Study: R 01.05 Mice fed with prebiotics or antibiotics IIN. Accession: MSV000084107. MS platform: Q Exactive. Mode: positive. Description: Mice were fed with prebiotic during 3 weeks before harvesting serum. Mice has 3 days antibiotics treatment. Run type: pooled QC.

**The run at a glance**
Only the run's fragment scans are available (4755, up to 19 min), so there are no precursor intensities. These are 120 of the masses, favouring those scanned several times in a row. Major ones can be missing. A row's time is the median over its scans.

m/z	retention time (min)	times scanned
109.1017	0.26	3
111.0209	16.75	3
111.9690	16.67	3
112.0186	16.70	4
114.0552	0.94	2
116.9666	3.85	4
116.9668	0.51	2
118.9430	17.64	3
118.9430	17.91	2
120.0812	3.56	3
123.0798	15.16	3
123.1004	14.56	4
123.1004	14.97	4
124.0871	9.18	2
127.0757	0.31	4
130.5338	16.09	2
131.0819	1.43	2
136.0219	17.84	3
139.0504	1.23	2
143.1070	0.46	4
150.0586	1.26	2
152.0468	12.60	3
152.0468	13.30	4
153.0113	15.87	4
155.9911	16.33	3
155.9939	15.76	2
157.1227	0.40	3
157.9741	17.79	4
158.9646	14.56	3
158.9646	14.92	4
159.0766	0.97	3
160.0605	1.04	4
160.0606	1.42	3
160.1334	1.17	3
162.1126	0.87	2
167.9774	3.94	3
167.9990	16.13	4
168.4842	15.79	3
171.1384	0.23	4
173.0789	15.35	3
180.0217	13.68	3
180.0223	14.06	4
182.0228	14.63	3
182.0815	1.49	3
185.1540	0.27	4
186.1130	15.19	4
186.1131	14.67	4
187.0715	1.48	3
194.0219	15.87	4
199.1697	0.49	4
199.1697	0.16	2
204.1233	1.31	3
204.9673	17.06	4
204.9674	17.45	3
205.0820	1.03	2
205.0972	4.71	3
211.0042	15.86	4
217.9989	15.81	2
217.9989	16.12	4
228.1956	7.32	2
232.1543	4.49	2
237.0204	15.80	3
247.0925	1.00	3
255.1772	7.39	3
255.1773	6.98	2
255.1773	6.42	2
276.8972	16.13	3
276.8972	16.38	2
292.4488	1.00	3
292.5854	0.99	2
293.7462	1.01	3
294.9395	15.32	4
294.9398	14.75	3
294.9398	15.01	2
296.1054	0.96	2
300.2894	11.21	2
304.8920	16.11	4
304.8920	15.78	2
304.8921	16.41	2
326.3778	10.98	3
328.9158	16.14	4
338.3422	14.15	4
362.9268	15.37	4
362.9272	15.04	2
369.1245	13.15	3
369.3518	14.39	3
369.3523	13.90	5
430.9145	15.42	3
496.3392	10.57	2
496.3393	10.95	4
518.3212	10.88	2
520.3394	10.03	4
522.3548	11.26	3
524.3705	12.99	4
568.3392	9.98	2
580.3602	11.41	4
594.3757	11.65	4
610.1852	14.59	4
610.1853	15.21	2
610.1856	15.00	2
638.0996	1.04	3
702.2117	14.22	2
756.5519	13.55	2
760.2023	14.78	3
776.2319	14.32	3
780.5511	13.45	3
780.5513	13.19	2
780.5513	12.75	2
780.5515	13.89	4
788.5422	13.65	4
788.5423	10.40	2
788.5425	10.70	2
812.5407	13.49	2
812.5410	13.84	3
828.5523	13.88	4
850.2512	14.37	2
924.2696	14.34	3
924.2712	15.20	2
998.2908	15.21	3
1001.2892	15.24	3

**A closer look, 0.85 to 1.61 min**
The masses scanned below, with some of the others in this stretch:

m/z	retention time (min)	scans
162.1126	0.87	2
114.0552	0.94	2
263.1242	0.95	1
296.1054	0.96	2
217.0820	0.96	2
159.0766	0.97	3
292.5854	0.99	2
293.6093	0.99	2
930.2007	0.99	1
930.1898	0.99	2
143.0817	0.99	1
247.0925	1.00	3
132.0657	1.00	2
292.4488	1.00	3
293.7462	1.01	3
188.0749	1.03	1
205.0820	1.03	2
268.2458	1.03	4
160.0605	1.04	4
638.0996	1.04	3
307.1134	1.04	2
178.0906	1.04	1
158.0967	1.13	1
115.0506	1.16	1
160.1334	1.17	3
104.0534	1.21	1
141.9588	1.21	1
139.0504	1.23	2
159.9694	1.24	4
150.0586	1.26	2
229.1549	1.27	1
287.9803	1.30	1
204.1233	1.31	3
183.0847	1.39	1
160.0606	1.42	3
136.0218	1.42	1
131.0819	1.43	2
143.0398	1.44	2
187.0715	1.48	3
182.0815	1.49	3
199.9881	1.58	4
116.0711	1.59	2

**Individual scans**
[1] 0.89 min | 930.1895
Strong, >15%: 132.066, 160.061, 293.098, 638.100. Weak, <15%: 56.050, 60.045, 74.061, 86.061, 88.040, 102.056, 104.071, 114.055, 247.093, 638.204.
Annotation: No formula scored well. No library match.

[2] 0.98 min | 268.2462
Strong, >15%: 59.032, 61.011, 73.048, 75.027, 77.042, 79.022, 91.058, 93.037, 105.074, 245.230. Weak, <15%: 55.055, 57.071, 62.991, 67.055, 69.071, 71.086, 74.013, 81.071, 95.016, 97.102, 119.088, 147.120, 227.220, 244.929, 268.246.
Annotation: No formula scored well. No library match.

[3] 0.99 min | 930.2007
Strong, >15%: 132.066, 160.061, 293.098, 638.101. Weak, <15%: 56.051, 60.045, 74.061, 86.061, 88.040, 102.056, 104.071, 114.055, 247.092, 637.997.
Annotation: No formula scored well. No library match.

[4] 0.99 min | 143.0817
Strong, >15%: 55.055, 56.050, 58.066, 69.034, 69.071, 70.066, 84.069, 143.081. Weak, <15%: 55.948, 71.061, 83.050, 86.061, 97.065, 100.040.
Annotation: Likely formula C6H10N2O2 ([M+H]+, ion C6H11N2O2+). (p = 0.74).
Peaks: 55.055 C4H7+ (C2H4N2O2 lost); 56.050 C3H6N+ (C3H5NO2 lost); 58.066 C3H8N+ (C3H3NO2 lost); 69.034 C4H5O+ (C2H6N2O lost); 69.071 C5H9+ (CH2N2O2 lost); 70.066 C4H8N+ (C2H3NO2 lost); 71.061 C3H7N2+ (C3H4O2 lost); 83.050 C5H7O+ (CH4N2O lost); 86.061 C4H8NO+ (C2H3NO lost); 100.040 C4H6NO2+ (C2H5N lost); 143.081 C6H11N2O2+ (precursor)
Possible structures for C6H10N2O2 [M+H]+ (probability): 1,5,6,7,8,8a-hexahydro-[1,3]oxazolo[3,4-a]pyrazin-3-one, O=C1OCC2CNCCN12 (47%); other (53%)

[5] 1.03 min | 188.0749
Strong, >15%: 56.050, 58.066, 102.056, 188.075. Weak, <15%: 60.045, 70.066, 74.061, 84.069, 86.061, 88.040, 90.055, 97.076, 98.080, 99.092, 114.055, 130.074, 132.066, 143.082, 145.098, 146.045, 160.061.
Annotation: Formula candidates: C8H14NO2S+ 0.46. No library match.

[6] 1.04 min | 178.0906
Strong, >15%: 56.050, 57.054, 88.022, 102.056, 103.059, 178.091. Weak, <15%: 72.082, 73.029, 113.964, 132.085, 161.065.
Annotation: Composition C6H13N2O4+; not identified further. What was isolated is the M+1 isotope of that ion.

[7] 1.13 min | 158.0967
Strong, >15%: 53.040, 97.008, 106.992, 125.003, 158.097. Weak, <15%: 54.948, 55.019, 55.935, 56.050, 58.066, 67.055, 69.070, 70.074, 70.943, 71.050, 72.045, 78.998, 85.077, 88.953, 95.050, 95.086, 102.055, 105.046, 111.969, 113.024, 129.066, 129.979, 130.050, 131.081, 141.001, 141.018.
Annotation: No formula scored well. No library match.

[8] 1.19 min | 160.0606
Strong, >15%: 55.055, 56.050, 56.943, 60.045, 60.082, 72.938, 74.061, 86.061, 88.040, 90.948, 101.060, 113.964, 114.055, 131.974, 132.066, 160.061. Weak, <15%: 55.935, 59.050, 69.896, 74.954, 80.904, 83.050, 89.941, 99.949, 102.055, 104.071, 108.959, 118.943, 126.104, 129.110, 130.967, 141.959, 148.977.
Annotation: Best ion formula, uncertain: C6H10NO4+. May be an in-source fragment. (p = 0.75).
Peaks: 55.055 C4H7+; 56.050 C3H6N+; 60.045 C2H6NO+; 60.082 C3H10N+ (C3O4 lost); 74.061 C3H8NO+ (C3H2O3 lost); 83.050 C5H7O+ (CH3NO3 lost); 86.061 C4H8NO+ (C2H2O3 lost); 88.040 C3H6NO2+ (C3H4O2 lost); 101.060 C5H9O2+ (CHNO2 lost); 102.055 C4H8NO2+ (C2H2O2 lost); 114.055 C5H8NO2+ (CH2O2 lost); 132.066 C5H10NO3+ (CO lost); 160.061 C6H10NO4+ (precursor)

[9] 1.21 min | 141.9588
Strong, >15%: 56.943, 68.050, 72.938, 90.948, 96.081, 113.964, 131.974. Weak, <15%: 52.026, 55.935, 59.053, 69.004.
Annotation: Reads as inorganic or metal-containing ion. (p = 0.80)

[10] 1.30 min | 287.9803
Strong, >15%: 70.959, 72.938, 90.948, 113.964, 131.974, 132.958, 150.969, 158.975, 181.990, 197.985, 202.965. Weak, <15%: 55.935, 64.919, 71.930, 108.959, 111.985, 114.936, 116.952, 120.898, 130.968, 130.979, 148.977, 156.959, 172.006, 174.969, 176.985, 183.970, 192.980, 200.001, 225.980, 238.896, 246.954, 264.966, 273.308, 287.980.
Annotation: Reads as inorganic or metal-containing ion. (p = 0.80)

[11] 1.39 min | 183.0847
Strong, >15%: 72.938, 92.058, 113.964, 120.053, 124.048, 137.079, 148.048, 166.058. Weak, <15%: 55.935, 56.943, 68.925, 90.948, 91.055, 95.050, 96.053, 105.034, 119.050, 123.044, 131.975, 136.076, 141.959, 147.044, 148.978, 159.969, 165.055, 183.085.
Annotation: Composition C9H12NO3+; not identified further. What was isolated is the M+1 isotope of that ion.

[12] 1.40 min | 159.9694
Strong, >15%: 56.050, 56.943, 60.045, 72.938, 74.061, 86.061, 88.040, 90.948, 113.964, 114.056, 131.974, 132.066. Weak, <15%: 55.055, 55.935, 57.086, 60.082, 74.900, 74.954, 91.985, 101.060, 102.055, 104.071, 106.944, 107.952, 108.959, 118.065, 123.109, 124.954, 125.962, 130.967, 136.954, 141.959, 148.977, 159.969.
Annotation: Reads as inorganic or metal-containing ion. (p = 0.80)

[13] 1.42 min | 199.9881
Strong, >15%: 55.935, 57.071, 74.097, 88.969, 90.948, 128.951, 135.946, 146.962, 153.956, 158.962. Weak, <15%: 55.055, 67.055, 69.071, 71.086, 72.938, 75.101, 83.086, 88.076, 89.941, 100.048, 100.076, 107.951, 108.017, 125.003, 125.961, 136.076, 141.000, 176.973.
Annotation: Reads as inorganic or metal-containing ion. (p = 0.80)

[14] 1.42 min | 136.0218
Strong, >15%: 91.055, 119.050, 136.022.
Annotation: Best ion formula, uncertain: C7H6NS+. Much of the strong signal is not assigned to this ion.

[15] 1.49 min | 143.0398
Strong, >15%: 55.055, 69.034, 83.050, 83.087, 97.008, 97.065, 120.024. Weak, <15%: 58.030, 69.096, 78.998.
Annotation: No formula scored well. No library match.

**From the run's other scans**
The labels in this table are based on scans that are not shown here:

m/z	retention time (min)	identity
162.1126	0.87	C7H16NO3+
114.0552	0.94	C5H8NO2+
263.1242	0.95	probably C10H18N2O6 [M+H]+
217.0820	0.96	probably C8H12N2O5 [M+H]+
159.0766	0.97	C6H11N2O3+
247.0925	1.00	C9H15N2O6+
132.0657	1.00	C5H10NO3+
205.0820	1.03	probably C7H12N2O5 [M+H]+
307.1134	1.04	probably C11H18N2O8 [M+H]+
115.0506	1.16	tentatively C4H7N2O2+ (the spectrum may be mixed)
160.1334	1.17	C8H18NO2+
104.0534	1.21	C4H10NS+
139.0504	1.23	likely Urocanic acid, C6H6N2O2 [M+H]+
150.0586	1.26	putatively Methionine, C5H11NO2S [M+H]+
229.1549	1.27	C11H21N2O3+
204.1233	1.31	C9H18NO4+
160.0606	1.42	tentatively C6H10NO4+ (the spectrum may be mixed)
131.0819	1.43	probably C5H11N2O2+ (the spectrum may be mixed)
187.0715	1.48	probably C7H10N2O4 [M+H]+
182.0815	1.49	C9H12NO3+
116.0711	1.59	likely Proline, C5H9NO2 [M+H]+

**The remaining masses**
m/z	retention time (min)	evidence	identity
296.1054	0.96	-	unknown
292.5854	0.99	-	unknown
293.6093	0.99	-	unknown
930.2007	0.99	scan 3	unknown
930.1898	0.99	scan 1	unknown
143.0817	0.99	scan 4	probably C6H10N2O2 [M+H]+
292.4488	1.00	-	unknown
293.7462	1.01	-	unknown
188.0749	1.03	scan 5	unknown
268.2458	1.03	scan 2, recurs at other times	unknown (perhaps background, or a peak's tail)
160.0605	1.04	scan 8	tentatively C6H10NO4+
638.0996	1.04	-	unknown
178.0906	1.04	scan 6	perhaps an isotope peak of C6H13N2O4+
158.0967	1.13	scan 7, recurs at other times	unknown (perhaps background, or a peak's tail)
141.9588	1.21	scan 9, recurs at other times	probably an inorganic or metal-containing ion (perhaps background, or a peak's tail)
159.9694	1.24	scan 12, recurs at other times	probably an inorganic or metal-containing ion (perhaps background, or a peak's tail)
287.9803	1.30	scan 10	probably an inorganic or metal-containing ion
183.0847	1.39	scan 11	perhaps an isotope peak of C9H12NO3+
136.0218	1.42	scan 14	tentatively C7H6NS+ (the spectrum may be mixed)
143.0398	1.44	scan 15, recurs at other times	unknown (perhaps background, or a peak's tail)
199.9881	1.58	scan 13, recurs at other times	probably an inorganic or metal-containing ion (perhaps background, or a peak's tail)